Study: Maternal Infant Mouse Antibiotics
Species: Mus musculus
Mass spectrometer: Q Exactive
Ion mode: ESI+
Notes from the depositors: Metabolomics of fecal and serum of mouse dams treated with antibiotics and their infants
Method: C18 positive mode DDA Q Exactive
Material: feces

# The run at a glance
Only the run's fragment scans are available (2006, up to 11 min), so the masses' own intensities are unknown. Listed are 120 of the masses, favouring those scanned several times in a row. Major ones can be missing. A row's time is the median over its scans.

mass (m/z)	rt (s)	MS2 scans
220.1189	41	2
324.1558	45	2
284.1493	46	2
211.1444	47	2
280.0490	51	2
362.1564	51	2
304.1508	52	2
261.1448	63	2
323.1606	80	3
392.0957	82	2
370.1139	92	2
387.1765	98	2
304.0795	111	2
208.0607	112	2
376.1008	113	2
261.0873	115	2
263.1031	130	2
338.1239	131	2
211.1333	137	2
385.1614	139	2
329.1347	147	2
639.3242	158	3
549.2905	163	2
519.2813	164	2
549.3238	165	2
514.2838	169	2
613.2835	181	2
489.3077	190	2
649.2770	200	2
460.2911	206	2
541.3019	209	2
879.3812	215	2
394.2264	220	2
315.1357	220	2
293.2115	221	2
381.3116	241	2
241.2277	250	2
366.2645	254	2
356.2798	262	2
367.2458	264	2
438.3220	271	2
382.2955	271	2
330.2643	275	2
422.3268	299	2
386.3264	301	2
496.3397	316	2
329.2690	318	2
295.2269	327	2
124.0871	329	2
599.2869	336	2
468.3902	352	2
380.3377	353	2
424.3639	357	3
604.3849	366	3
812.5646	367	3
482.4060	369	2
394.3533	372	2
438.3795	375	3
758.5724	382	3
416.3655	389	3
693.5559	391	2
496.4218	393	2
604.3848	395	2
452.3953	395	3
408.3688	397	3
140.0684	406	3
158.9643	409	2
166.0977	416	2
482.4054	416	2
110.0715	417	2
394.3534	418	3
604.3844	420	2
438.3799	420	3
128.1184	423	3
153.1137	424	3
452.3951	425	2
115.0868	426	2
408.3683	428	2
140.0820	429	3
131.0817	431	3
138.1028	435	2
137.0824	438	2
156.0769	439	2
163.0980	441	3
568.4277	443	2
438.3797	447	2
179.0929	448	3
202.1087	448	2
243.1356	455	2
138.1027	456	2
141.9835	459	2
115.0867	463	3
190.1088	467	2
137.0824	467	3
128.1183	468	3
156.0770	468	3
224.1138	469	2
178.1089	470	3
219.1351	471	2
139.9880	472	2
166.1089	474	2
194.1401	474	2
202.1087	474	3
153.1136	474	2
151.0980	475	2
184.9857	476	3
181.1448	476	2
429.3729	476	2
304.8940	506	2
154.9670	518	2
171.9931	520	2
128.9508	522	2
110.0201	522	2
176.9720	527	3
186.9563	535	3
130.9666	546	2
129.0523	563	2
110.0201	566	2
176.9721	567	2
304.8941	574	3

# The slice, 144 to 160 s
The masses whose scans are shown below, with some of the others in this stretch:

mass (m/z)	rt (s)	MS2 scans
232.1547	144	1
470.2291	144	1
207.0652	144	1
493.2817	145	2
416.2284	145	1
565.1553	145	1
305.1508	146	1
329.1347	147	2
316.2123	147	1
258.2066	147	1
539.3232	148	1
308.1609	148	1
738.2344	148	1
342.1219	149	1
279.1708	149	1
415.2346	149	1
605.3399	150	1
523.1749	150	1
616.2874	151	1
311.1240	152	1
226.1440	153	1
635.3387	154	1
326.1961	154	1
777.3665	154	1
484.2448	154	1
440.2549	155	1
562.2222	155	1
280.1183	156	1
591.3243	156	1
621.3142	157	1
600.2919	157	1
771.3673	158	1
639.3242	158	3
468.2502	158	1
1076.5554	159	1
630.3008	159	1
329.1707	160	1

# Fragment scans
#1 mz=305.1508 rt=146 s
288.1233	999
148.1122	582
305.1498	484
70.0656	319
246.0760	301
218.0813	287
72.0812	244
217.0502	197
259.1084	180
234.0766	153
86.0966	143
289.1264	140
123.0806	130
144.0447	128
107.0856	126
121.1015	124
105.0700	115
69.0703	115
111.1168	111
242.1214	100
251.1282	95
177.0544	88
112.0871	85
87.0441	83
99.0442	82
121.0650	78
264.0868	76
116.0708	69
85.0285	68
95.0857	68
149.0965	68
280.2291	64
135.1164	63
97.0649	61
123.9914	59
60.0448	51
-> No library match. Formula: undetermined. Precursor loses NH3 to 288.1233, C2H6O to 259.1084. Low-mass fragments fit 149.0965 C10H13O+, 148.1122 C10H14N+, 123.0806 C8H11O+, 121.1015 C9H13+, 121.0650 C8H9O+, 116.0708 C5H10NO2+, 112.0871 C5H10N3+, 111.1168 C8H15+, 107.0856 C8H11+, 105.0700 C8H9+, 99.0442 C5H7O2+, 97.0649 C6H9O+, 95.0857 C7H11+, 87.0441 C4H7O2+, 86.0966 C5H12N+, 85.0285 C4H5O2+, 72.0812 C4H10N+, 70.0656 C4H8N+, 69.0703 C5H9+, 60.0448 C2H6NO+. Often a marker: 70.0656 (proline immonium); isomers are possible.

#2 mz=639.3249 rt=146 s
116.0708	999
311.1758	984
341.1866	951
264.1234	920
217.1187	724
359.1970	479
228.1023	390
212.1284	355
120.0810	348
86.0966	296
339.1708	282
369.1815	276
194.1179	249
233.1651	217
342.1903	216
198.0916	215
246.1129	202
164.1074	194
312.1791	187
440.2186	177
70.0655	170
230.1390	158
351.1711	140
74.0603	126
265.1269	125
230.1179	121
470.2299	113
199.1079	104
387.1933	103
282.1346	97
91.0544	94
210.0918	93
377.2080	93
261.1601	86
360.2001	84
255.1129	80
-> Likely formula C30H46N4O11 ([M+H]+, ion C30H47N4O11+). (p = 0.90).
Candidates for C30H46N4O11 [M+H]+, with the chance of each: 0.11 CC(C)CC(NC(=O)C(Cc1ccccc1)NCC(=O)C(O)C(O)C(O)CO)C(=O)NC(C(=O)N1CCCC1C(=O)O)C(C)O (in silico) | 0.89 not listed
Annotated peaks: 70.0655 = C4H8N+ | 74.0603 = C3H8NO+ | 86.0966 = C5H12N+ | 91.0544 = C7H7+ | 116.0708 = C5H10NO2+ | 120.0810 = C8H10N+ | 164.1074 = C10H14NO+ | 194.1179 = C11H16NO2+ | 198.0916 = C13H12NO+ | 199.1079 = C9H15N2O3+ | 210.0918 = C14H12NO+ | 212.1284 = C11H18NO3+ | 217.1187 = C9H17N2O4+ | 228.1023 = C14H14NO2+ | 230.1179 = C14H16NO2+ | 230.1390 = C11H20NO4+ | 233.1651 = C14H21N2O+ | 246.1129 = C14H16NO3+ | 255.1129 = C15H15N2O2+ | 261.1601 = C15H21N2O2+ | 264.1234 = C14H18NO4+ | 282.1346 = C14H20NO5+ | 311.1758 = C19H23N2O2+ | 339.1708 = C20H23N2O3+ | 341.1866 = C20H25N2O3+ | 351.1711 = C21H23N2O3+ | 359.1970 = C20H27N2O4+ | 369.1815 = C21H25N2O4+ | 377.2080 = C20H29N2O5+ | 470.2299 = C27H34O7+•

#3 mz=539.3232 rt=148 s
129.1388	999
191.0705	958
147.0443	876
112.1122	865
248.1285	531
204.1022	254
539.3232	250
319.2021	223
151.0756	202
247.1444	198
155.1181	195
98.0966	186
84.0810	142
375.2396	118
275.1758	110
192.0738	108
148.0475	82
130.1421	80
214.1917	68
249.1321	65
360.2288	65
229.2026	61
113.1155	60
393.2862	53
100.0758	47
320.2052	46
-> Likely formula C30H42N4O5 ([M+H]+, ion C30H43N4O5+). (p = 0.97).
Candidates for C30H42N4O5 [M+H]+, with the chance of each: 0.13 COc1ccc(C=CC(=O)N2CCCCNCCCNC(c3ccc(O)cc3)CC(=O)NCCC2)cc1OC (in silico) | 0.87 not listed
Annotated peaks: 84.0810 = C5H10N+ | 98.0966 = C6H12N+ | 100.0758 = C5H10NO+ | 112.1122 = C7H14N+ | 129.1388 = C7H17N2+ | 147.0443 = C9H7O2+ | 151.0756 = C9H11O2+ | 155.1181 = C8H15N2O+ | 191.0705 = C11H11O3+ | 204.1022 = C12H14NO2+ | 214.1917 = C11H24N3O+ | 229.2026 = C11H25N4O+ | 247.1444 = C14H19N2O2+ | 248.1285 = C14H18NO3+ | 275.1758 = C16H23N2O2+ | 319.2021 = C18H27N2O3+ | 360.2288 = C20H30N3O3+ | 375.2396 = C20H31N4O3+ | 393.2862 = C21H37N4O3+ | 539.3232 = C30H43N4O5+ (precursor)

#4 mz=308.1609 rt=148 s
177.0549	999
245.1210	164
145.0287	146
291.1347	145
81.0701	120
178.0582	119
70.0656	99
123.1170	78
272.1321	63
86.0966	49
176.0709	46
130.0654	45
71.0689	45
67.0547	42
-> Likely formula C15H21N3O4 ([M+H]+, ion C15H22N3O4+). (p = 0.88).
Candidates for C15H21N3O4 [M+H]+, with the chance of each: 0.47 COc1cc(C=CC(=O)NCCCCNC(N)=O)ccc1O | 0.53 not listed
Annotated peaks: 67.0547 = C5H7+ | 70.0656 = C4H8N+ | 81.0701 = C6H9+ | 86.0966 = C5H12N+ | 123.1170 = C9H15+ | 130.0654 = C9H8N+ | 145.0287 = C9H5O2+ | 176.0709 = C10H10NO2+ | 177.0549 = C10H9O3+ | 291.1347 = C15H19N2O4+

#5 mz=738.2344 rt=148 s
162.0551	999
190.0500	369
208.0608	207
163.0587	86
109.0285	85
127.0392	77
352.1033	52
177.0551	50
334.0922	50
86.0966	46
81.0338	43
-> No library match. Formula: undetermined. Low-mass fragments fit 127.0392 C6H7O3+, 109.0285 C6H5O2+.

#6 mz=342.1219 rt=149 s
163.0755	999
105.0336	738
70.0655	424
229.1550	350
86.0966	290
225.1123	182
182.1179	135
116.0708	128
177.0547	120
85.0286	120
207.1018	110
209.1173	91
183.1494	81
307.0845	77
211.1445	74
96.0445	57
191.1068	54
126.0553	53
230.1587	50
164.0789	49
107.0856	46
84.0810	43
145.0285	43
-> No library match. Ranked ion formulas (unconfirmed): C15H21ClN3O4+, score 0.22. Low-mass fragments fit 126.0553 C6H8NO2+, 116.0708 C5H10NO2+, 96.0445 C5H6NO+, 86.0966 C5H12N+, 85.0286 C4H5O2+, 70.0655 C4H8N+. Often a marker: 86.0966 (leucine or isoleucine immonium), 70.0655 (proline immonium); isomers are possible.

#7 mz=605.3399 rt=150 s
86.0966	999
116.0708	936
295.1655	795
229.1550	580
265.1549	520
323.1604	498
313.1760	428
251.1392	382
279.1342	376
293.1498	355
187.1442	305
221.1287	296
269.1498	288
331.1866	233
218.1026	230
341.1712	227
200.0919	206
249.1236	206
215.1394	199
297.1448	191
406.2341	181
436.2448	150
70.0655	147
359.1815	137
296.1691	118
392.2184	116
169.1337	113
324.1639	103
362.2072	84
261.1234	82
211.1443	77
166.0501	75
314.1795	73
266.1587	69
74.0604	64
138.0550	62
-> Likely formula C27H48N4O11 ([M+H]+, ion C27H49N4O11+). (p = 0.91). Likely class: Carboxylic acids and derivatives.
Annotated peaks: 70.0655 = C4H8N+ | 74.0604 = C3H8NO+ | 86.0966 = C5H12N+ | 116.0708 = C5H10NO2+ | 138.0550 = C7H8NO2+ | 166.0501 = C8H8NO3+ | 169.1337 = C9H17N2O+ | 187.1442 = C9H19N2O2+ | 200.0919 = C9H14NO4+ | 211.1443 = C11H19N2O2+ | 215.1394 = C10H19N2O3+ | 218.1026 = C9H16NO5+ | 221.1287 = C12H17N2O2+ | 229.1550 = C11H21N2O3+ | 249.1236 = C13H17N2O3+ | 251.1392 = C13H19N2O3+ | 261.1234 = C14H17N2O3+ | 265.1549 = C14H21N2O3+ | 269.1498 = C13H21N2O4+ | 279.1342 = C14H19N2O4+ | 293.1498 = C15H21N2O4+ | 295.1655 = C15H23N2O4+ | 297.1448 = C14H21N2O5+ | 313.1760 = C15H25N2O5+ | 323.1604 = C16H23N2O5+ | 331.1866 = C15H27N2O6+ | 341.1712 = C16H25N2O6+ | 359.1815 = C16H27N2O7+

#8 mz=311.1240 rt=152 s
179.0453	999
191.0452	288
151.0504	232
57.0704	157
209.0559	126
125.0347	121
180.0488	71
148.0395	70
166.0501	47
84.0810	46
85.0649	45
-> Ion formula C14H19N2O6+; adduct and structure open. (p = 0.95).
Annotated peaks: 57.0704 = C4H9+ | 84.0810 = C5H10N+ | 85.0649 = C5H9O+ | 125.0347 = C5H5N2O2+ | 148.0395 = C8H6NO2+ | 151.0504 = C7H7N2O2+ | 166.0501 = C8H8NO3+ | 179.0453 = C8H7N2O3+ | 191.0452 = C9H7N2O3+ | 209.0559 = C9H9N2O4+

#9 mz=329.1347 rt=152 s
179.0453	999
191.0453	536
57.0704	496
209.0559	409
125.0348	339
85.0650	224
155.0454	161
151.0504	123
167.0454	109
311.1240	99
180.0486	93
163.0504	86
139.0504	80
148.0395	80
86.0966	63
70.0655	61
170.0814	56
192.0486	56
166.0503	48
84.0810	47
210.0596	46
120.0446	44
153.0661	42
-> Likely formula C14H20N2O7 ([M+H]+, ion C14H21N2O7+). (p = 0.99).
Annotated peaks: 57.0704 = C4H9+ | 70.0655 = C4H8N+ | 84.0810 = C5H10N+ | 85.0650 = C5H9O+ | 86.0966 = C5H12N+ | 120.0446 = C7H6NO+ | 125.0348 = C5H5N2O2+ | 139.0504 = C6H7N2O2+ | 148.0395 = C8H6NO2+ | 151.0504 = C7H7N2O2+ | 153.0661 = C7H9N2O2+ | 155.0454 = C6H7N2O3+ | 163.0504 = C8H7N2O2+ | 166.0503 = C8H8NO3+ | 167.0454 = C7H7N2O3+ | 170.0814 = C8H12NO3+ | 179.0453 = C8H7N2O3+ | 209.0559 = C9H9N2O4+ | 311.1240 = C14H19N2O6+

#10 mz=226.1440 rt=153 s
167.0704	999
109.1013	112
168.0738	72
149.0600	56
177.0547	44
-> Ion formula C12H20NO3+; adduct and structure open. (p = 1.00). Likely class: Carboxylic acids and derivatives.
Annotated peaks: 109.1013 = C8H13+ | 149.0600 = C9H9O2+ | 167.0704 = C9H11O3+

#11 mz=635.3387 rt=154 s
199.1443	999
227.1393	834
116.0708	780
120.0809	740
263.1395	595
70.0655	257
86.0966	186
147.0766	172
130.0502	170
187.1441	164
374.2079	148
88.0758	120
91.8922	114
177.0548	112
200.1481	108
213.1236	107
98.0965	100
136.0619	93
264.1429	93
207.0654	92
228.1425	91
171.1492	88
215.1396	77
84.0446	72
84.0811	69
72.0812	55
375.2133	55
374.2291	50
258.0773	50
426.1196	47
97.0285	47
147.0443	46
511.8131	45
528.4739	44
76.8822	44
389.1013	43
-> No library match. Formula: undetermined. Low-mass fragments fit 171.1492 C9H19N2O+, 147.0766 C5H11N2O3+, 136.0619 C5H6N5+, 130.0502 C5H8NO3+, 120.0809 C8H10N+, 116.0708 C5H10NO2+, 98.0965 C6H12N+, 88.0758 C4H10NO+, 86.0966 C5H12N+, 84.0811 C5H10N+, 84.0446 C4H6NO+, 72.0812 C4H10N+, 70.0655 C4H8N+. Often a marker: 120.0809 (phenylalanine immonium), 86.0966 (leucine or isoleucine immonium), 70.0655 (proline immonium); isomers are possible.

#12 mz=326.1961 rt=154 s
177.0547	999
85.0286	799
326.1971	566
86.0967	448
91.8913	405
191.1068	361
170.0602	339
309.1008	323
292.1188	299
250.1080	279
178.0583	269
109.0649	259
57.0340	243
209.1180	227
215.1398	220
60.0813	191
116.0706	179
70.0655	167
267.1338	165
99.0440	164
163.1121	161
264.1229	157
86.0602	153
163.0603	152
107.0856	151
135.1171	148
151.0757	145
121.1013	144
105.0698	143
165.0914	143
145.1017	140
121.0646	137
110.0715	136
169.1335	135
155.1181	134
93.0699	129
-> acylcarnitine; CAR 10:3;O; C17H27NO5; [M+H]+.
Annotated peaks: 57.0340 = C3H5O+ | 60.0813 = C3H10N+ | 70.0655 = C4H8N+ | 85.0286 = C4H5O2+ | 86.0602 = C4H8NO+ | 86.0967 = C5H12N+ | 93.0699 = C7H9+ | 99.0440 = C5H7O2+ | 105.0698 = C8H9+ | 107.0856 = C8H11+ | 109.0649 = C7H9O+ | 116.0706 = C5H10NO2+ | 121.0646 = C8H9O+ | 121.1013 = C9H13+ | 135.1171 = C10H15+ | 145.1017 = C11H13+ | 151.0757 = C9H11O2+ | 163.0603 = C6H11O5+ | 163.1121 = C11H15O+ | 165.0914 = C10H13O2+ | 170.0602 = C11H8NO+ | 177.0547 = C10H9O3+ | 191.1068 = C12H15O2+ | 209.1180 = C12H17O3+ | 264.1229 = C14H18NO4+ | 326.1971 = C17H28NO5+ (precursor)

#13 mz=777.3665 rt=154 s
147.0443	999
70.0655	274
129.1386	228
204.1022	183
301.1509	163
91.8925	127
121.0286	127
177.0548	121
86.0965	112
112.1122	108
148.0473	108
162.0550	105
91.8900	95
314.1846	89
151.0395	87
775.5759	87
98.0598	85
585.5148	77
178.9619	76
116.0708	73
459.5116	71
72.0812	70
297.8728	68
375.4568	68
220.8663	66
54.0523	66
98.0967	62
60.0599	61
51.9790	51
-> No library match. Formula: undetermined. Low-mass fragments fit 129.1386 C7H17N2+, 116.0708 C5H10NO2+, 112.1122 C7H14N+, 98.0967 C6H12N+, 98.0598 C5H8NO+, 86.0965 C5H12N+, 72.0812 C4H10N+, 70.0655 C4H8N+. Often a marker: 70.0655 (proline immonium); isomers are possible.

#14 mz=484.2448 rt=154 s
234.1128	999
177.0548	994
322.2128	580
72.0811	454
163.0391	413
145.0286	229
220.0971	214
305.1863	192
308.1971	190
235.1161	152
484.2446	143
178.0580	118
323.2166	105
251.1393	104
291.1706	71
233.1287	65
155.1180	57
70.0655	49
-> Ion formula C26H34N3O6+; adduct and structure open. (p = 1.00).
Annotated peaks: 70.0655 = C4H8N+ | 72.0811 = C4H10N+ | 145.0286 = C9H5O2+ | 155.1180 = C8H15N2O+ | 163.0391 = C9H7O3+ | 177.0548 = C10H9O3+ | 220.0971 = C12H14NO3+ | 233.1287 = C13H17N2O2+ | 234.1128 = C13H16NO3+ | 251.1393 = C13H19N2O3+ | 291.1706 = C16H23N2O3+ | 305.1863 = C17H25N2O3+ | 308.1971 = C16H26N3O3+ | 322.2128 = C17H28N3O3+ | 484.2446 = C26H34N3O6+ (precursor)

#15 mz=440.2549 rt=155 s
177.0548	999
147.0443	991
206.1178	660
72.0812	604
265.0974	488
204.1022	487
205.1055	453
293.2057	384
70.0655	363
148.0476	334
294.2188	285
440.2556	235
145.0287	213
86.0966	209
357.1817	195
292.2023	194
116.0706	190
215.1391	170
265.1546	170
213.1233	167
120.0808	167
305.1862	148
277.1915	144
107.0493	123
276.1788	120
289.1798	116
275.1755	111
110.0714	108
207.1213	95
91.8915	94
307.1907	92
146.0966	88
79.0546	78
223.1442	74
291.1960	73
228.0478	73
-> Likely formula C25H33N3O4 ([M+H]+, ion C25H34N3O4+). (p = 0.84).
Candidates for C25H33N3O4 [M+H]+, with the chance of each: 0.11 O=C(C=Cc1ccc(O)cc1)NCCCCNCCCNC(=O)CCc1ccc(O)cc1 (in silico) | 0.03 NCCCNCCCCN(C(=O)C=Cc1ccc(O)cc1)C(=O)CCc1ccc(O)cc1 (in silico) | 0.86 not listed
Annotated peaks: 70.0655 = C4H8N+ | 72.0812 = C4H10N+ | 79.0546 = C6H7+ | 86.0966 = C5H12N+ | 107.0493 = C7H7O+ | 110.0714 = C5H8N3+ | 116.0706 = C5H10NO2+ | 120.0808 = C8H10N+ | 145.0287 = C9H5O2+ | 146.0966 = C10H12N+ | 147.0443 = C9H7O2+ | 177.0548 = C10H9O3+ | 204.1022 = C12H14NO2+ | 206.1178 = C12H16NO2+ | 213.1233 = C10H17N2O3+ | 215.1391 = C10H19N2O3+ | 223.1442 = C12H19N2O2+ | 265.0974 = C16H13N2O2+ | 265.1546 = C14H21N2O3+ | 275.1755 = C16H23N2O2+ | 277.1915 = C16H25N2O2+ | 289.1798 = C18H25O3+ | 291.1960 = C18H27O3+ | 292.2023 = C16H26N3O2+ | 294.2188 = C16H28N3O2+ | 305.1862 = C17H25N2O3+ | 307.1907 = C18H27O4+ | 357.1817 = C20H25N2O4+ | 440.2556 = C25H34N3O4+ (precursor)

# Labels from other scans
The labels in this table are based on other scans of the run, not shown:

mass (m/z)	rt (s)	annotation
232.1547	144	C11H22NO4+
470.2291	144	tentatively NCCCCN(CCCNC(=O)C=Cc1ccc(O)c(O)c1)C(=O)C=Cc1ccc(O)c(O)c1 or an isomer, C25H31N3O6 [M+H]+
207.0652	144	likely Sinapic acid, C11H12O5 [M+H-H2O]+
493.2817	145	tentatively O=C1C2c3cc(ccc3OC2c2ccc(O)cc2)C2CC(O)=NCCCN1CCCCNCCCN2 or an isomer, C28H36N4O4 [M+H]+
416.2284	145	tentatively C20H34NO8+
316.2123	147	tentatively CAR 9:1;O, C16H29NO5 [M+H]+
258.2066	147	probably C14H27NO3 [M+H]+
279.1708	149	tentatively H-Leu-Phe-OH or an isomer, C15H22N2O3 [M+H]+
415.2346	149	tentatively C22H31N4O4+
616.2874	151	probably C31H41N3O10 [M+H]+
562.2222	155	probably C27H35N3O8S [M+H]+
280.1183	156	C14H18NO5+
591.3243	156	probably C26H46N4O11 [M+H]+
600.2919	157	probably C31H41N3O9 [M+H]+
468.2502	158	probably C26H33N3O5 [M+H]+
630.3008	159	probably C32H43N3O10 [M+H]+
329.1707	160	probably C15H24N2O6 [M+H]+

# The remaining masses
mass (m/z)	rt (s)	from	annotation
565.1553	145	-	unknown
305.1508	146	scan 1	unknown
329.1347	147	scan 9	probably C14H20N2O7 [M+H]+
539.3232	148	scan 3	probably C30H42N4O5 [M+H]+
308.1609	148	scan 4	probably C15H21N3O4 [M+H]+
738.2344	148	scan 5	unknown
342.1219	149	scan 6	unknown
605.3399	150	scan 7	probably C27H48N4O11 [M+H]+
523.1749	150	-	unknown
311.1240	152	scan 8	C14H19N2O6+
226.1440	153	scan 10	C12H20NO3+
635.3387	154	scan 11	unknown
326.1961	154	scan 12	CAR 10:3;O, C17H27NO5 [M+H]+
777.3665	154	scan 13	unknown
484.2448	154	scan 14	C26H34N3O6+
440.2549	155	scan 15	probably C25H33N3O4 [M+H]+
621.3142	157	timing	probably [M+H-H2O]+ of the molecule that gives 639.3242 (C30H46N4O11)
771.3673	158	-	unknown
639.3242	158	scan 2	probably C30H46N4O11 [M+H]+
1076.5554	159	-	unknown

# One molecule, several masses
- At 158 s, 2 masses probably come from one molecule, C30H46N4O11: 639.3242 [M+H]+ and 621.3142 [M+H-H2O]+.